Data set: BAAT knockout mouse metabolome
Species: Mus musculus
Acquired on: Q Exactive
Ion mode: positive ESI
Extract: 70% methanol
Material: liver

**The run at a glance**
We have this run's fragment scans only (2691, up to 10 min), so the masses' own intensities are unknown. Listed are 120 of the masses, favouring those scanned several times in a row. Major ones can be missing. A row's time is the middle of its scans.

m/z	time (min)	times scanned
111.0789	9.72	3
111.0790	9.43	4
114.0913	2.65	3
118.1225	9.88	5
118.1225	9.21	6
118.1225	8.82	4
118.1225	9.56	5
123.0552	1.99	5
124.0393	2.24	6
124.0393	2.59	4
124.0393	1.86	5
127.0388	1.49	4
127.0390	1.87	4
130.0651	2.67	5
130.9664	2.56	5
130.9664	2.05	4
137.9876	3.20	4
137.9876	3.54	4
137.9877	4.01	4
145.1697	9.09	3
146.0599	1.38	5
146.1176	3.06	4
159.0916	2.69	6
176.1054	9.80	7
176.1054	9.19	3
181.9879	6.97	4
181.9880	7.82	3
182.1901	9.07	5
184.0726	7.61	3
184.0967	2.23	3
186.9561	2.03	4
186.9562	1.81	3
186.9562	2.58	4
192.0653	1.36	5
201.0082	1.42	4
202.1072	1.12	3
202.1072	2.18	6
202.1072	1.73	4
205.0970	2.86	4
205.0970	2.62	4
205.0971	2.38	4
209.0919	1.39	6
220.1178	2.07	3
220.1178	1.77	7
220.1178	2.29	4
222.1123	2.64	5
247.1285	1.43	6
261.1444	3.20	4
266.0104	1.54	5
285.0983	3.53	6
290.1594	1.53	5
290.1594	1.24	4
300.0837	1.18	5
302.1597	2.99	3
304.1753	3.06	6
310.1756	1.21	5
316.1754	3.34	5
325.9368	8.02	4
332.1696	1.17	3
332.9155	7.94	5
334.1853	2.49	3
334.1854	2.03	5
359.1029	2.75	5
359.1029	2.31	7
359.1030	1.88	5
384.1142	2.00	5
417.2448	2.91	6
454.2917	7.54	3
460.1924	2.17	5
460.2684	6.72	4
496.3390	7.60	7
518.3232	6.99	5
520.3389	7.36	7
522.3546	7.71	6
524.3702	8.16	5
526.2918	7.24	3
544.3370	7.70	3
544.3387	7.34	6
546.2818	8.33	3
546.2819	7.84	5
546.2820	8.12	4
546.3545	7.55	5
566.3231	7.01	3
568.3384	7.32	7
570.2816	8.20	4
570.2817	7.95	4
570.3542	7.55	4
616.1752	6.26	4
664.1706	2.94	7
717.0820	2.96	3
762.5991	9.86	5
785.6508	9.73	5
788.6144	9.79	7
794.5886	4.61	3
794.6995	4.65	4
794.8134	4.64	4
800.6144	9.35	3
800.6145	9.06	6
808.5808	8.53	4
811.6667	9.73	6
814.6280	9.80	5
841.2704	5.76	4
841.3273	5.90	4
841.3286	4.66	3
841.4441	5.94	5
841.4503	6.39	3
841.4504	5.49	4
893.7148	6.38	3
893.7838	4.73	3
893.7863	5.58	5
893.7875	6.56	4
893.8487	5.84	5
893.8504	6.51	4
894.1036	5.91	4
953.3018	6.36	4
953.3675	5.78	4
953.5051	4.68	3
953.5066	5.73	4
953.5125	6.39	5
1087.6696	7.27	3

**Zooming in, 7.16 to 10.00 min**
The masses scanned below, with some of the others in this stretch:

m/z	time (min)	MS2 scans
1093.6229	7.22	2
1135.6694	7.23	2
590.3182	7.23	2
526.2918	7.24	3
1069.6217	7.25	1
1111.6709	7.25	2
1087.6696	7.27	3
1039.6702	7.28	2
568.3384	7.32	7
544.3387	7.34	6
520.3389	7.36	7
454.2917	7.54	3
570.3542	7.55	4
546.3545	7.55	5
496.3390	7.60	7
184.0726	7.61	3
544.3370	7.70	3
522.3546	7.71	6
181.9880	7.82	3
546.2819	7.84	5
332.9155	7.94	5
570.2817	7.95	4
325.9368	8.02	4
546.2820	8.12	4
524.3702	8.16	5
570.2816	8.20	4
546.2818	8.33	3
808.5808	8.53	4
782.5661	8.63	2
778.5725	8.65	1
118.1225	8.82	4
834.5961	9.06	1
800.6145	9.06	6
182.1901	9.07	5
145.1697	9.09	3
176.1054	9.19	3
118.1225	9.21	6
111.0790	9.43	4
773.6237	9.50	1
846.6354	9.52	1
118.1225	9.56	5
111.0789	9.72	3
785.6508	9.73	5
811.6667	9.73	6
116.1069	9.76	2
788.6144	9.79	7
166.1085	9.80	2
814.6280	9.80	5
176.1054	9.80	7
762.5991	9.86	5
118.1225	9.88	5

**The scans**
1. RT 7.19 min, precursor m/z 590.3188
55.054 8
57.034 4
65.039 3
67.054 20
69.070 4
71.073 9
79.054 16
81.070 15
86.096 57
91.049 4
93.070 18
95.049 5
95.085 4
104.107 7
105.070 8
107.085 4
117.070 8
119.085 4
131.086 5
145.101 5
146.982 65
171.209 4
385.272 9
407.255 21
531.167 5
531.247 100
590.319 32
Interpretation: Tentatively the lipid LPC 22:6 (C30H50NO7P, [M+Na]+). Estimated probability 0.60.
Fragment ions: 590.319 C30H50NNaO7P+ (precursor); 531.247 C27H41NaO7P+ (C3H9N lost); 146.982 C2H5NaO4P+; 145.101 C11H13+; 131.086 C10H11+; 119.085 C9H11+; 117.070 C9H9+; 107.085 C8H11+; 105.070 C8H9+; 104.107 C5H14NO+; 95.049 C6H7O+; 93.070 C7H9+; 86.096 C5H12N+; 81.070 C6H9+; 79.054 C6H7+; 67.054 C5H7+; 57.034 C3H5O+; 55.054 C4H7+

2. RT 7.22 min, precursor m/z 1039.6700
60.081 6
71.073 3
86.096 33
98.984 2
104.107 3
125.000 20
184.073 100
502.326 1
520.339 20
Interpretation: Best ion formula, uncertain: C52H101N2O14P2+. Estimated probability 0.78. Class: Glycerophospholipids.
Fragment ions: 184.073 C5H15NO4P+; 125.000 C2H6O4P+; 86.096 C5H12N+; 60.081 C3H10N+

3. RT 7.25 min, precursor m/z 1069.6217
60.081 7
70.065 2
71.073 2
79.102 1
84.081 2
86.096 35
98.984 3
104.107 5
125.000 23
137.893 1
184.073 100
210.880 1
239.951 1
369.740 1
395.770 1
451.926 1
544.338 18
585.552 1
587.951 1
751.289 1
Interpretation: Low-mass fragments fit 104.107 C5H14NO+, 86.096 C5H12N+, 60.081 C3H10N+.

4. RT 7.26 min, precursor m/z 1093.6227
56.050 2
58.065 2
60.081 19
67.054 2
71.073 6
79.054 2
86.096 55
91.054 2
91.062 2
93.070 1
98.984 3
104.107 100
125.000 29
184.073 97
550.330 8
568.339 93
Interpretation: Low-mass fragments fit 104.107 C5H14NO+, 86.096 C5H12N+, 60.081 C3H10N+. Commonly read as 104.107 (choline), though other structures fit.

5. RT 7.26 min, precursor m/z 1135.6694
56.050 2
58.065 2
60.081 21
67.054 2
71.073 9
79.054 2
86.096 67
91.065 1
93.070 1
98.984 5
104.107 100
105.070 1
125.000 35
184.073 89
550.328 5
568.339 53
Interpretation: Appears at about the same time as scan 1, and together they fit one molecule, C30H50NO7P, as [M+Na]+ there and [2M+H]+ here. That would make the ion C60H101N2O14P2+.
Fragment ions: 184.073 C5H15NO4P+; 125.000 C2H6O4P+; 104.107 C5H14NO+; 98.984 H4O4P+; 86.096 C5H12N+; 60.081 C3H10N+

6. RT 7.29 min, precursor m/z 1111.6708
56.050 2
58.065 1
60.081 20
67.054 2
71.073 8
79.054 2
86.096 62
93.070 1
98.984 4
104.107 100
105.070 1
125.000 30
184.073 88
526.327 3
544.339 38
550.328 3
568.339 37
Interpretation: Low-mass fragments fit 104.107 C5H14NO+, 86.096 C5H12N+, 60.081 C3H10N+. Commonly read as 104.107 (choline), though other structures fit.

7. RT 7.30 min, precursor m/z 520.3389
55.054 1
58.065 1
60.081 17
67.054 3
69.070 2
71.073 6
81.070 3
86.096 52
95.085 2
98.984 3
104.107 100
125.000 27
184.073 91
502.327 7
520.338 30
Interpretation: Fragments are those of a lysophosphatidylcholine. Mass fits LPC 18:2, C26H50NO7P, as [M+H]+. The chain is known only by its carbons and double bonds.
Fragment ions: 520.338 C26H51NO7P+ (precursor); 502.327 C26H49NO6P+ (H2O lost); 184.073 C5H15NO4P+; 125.000 C2H6O4P+; 104.107 C5H14NO+; 86.096 C5H12N+; 60.081 C3H10N+

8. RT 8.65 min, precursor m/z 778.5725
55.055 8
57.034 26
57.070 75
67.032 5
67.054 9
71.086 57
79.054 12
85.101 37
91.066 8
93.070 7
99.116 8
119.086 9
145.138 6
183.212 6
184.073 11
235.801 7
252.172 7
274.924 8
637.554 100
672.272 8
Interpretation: Ion formula C45H81NO7P+; adduct and structure open. Estimated probability 0.91. Class: Glycerophospholipids.
Fragment ions: 637.554 C43H73O3+; 252.172 C11H27NO3P+; 184.073 C5H15NO4P+; 119.086 C9H11+; 99.116 C7H15+; 93.070 C7H9+; 85.101 C6H13+; 79.054 C6H7+; 71.086 C5H11+; 67.054 C5H7+; 57.070 C4H9+; 57.034 C3H5O+; 55.055 C4H7+

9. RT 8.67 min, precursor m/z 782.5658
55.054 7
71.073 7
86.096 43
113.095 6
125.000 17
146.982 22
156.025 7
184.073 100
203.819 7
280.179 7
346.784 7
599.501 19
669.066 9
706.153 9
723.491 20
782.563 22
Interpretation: Ion formula C42H82NNaO8P+; adduct and structure open. Estimated probability 0.91. Class: Glycerophospholipids. This scan alone may not settle the call.
Fragment ions: 782.563 C42H82NNaO8P+ (precursor); 723.491 C39H73NaO8P+ (C3H9N lost); 146.982 C2H5NaO4P+; 86.096 C5H12N+; 55.054 C4H7+

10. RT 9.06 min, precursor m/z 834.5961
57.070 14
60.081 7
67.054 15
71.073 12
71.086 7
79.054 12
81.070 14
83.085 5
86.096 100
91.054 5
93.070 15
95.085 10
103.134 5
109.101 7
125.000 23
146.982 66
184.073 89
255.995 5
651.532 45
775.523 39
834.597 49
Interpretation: Lipid PC 40:6 (C48H84NO8P, [M+H]+); chains and positions are not fixed. Estimated probability 0.94.
Fragment ions: 834.597 C48H85NO8P+ (precursor); 775.523 C45H76O8P+ (C3H9N lost); 184.073 C5H15NO4P+; 125.000 C2H6O4P+; 109.101 C8H13+; 95.085 C7H11+; 93.070 C7H9+; 91.054 C7H7+; 86.096 C5H12N+; 83.085 C6H11+; 81.070 C6H9+; 79.054 C6H7+; 71.086 C5H11+; 67.054 C5H7+; 60.081 C3H10N+; 57.070 C4H9+

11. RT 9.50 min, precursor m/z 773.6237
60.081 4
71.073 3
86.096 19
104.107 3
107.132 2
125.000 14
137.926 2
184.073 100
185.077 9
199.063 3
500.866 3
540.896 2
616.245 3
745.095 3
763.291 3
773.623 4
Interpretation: Likely the lipid PC O-36:2 (C44H86NO7P, [M+H]+). The selected precursor is its M+1 isotope peak. Estimated probability 0.86.

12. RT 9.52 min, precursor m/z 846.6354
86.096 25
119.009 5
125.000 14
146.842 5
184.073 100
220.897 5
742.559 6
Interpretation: Lipid: PC O-42:7 (C50H88NO7P, [M+H]+).
Fragment ions: 184.073 C5H15NO4P+; 125.000 C2H6O4P+; 86.096 C5H12N+

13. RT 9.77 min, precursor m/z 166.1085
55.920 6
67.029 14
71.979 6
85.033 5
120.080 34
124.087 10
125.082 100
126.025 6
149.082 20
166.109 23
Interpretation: Ion formula C7H12N5+; adduct and structure open. Estimated probability 1.00.
Fragment ions: 166.109 C7H12N5+ (precursor); 149.082 C7H9N4+ (NH3 lost); 125.082 C5H9N4+ (C2H3N lost); 124.087 C6H10N3+ (CH2N2 lost); 67.029 C3H3N2+ (C4H9N3 lost)

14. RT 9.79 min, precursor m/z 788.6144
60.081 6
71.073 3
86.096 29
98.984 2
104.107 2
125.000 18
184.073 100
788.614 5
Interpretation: [M+H]+ of PC 36:1, C44H86NO8P (rule-based lipid annotation).
Fragment ions: 788.614 C44H87NO8P+ (precursor); 184.073 C5H15NO4P+; 125.000 C2H6O4P+; 86.096 C5H12N+; 60.081 C3H10N+

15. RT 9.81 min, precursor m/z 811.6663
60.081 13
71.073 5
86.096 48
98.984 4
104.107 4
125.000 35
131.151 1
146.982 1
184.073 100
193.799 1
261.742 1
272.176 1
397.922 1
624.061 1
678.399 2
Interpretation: [M+H]+ of SM 42:3;O2, C47H91N2O6P (rule-based lipid annotation).
Fragment ions: 184.073 C5H15NO4P+; 125.000 C2H6O4P+; 98.984 H4O4P+; 86.096 C5H12N+; 60.081 C3H10N+

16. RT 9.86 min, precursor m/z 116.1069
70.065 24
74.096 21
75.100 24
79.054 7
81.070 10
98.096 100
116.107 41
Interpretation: Ion formula C6H14NO+; adduct and structure open. Estimated probability 1.00.
Fragment ions: 116.107 C6H14NO+ (precursor); 98.096 C6H12N+ (H2O lost); 81.070 C6H9+ (H2O + NH3 lost); 74.096 C4H12N+ (C2H2O lost); 70.065 C4H8N+ (C2H6O lost)

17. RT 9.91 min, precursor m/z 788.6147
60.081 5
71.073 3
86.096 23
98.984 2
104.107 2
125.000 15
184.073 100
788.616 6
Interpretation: PC 36:1, C44H86NO8P, [M+H]+; phosphatidylcholine by its class-specific fragments.
Fragment ions: 788.616 C44H87NO8P+ (precursor); 184.073 C5H15NO4P+; 125.000 C2H6O4P+; 86.096 C5H12N+; 60.081 C3H10N+

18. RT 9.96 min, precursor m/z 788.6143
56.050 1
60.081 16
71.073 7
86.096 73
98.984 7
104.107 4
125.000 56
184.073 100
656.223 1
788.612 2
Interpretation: phosphatidylcholine; PC 36:1; C44H86NO8P; [M+H]+.
Fragment ions: 788.612 C44H87NO8P+ (precursor); 184.073 C5H15NO4P+; 125.000 C2H6O4P+; 104.107 C5H14NO+; 98.984 H4O4P+; 86.096 C5H12N+; 60.081 C3H10N+

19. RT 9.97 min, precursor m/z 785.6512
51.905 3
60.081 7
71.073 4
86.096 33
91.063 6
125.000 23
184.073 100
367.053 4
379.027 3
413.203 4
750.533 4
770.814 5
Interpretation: Fragments are those of a sphingomyelin. Mass fits SM 40:2;O2, C45H89N2O6P, as [M+H]+. Only the total of carbons and double bonds is known.
Fragment ions: 184.073 C5H15NO4P+; 125.000 C2H6O4P+; 86.096 C5H12N+; 60.081 C3H10N+

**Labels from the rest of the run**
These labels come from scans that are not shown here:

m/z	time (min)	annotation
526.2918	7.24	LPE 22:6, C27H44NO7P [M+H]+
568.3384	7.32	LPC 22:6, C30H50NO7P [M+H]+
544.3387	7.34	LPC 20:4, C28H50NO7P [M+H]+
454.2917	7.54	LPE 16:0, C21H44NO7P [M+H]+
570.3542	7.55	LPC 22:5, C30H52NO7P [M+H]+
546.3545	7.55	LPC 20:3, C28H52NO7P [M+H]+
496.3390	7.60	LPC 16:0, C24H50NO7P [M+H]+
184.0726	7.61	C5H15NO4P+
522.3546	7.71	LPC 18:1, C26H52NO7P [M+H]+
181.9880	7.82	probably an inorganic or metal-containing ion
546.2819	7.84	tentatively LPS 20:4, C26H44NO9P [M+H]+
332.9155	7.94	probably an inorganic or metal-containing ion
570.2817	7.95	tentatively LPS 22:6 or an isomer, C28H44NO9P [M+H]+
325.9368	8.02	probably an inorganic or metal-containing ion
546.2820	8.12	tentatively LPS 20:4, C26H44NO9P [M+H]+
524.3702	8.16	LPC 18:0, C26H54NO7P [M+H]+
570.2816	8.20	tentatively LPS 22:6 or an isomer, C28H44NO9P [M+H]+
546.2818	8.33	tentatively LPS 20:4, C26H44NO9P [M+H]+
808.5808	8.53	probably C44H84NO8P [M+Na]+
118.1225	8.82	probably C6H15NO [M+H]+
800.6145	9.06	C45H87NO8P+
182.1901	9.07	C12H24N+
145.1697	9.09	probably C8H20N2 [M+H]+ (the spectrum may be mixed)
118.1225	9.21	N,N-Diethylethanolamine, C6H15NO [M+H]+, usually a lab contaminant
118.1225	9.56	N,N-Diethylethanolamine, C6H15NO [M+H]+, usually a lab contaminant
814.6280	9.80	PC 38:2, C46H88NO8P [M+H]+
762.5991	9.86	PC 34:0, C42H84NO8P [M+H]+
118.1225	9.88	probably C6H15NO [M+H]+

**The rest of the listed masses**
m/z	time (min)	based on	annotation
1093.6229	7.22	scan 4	not assigned
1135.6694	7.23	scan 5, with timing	probably [2M+H]+ of the molecule that gives 590.3182 (tentatively LPC 22:6)
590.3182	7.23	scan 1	tentatively LPC 22:6, C30H50NO7P [M+Na]+
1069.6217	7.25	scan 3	not assigned
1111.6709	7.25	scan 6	not assigned
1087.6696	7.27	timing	probably [2M+H]+ of the molecule that gives 544.3387 (LPC 20:4)
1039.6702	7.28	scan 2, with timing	probably [2M+H]+ of the molecule that gives 520.3389 (LPC 18:2)
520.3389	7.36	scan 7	LPC 18:2, C26H50NO7P [M+H]+
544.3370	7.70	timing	probably [M+Na]+ of the molecule that gives 522.3546 (LPC 18:1)
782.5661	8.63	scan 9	probably C42H82NNaO8P+
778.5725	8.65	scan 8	C45H81NO7P+
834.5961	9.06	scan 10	PC 40:6, C48H84NO8P [M+H]+
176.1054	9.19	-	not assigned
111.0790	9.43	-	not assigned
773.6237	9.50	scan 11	perhaps an isotope peak of C44H87NO7P+
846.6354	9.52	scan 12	PC O-42:7, C50H88NO7P [M+H]+
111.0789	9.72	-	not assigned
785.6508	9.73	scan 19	SM 40:2;O2, C45H89N2O6P [M+H]+
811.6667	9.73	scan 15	SM 42:3;O2, C47H91N2O6P [M+H]+
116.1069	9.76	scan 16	C6H14NO+
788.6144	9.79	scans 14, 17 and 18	PC 36:1, C44H86NO8P [M+H]+
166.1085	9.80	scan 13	C7H12N5+
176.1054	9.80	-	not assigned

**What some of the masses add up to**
- At 7.23 min, 2 masses probably come from one molecule, tentatively LPC 22:6 (C30H50NO7P): 590.3182 [M+Na]+ and 1135.6694 [2M+H]+.
- At 7.34 min, 2 masses probably come from one molecule, LPC 20:4 (C28H50NO7P): 544.3387 [M+H]+ and 1087.6696 [2M+H]+.
- At 7.36 min, 2 masses probably come from one molecule, LPC 18:2 (C26H50NO7P): 520.3389 [M+H]+ and 1039.6702 [2M+H]+.
- At 7.71 min, 2 masses probably come from one molecule, LPC 18:1 (C26H52NO7P): 522.3546 [M+H]+ and 544.3370 [M+Na]+.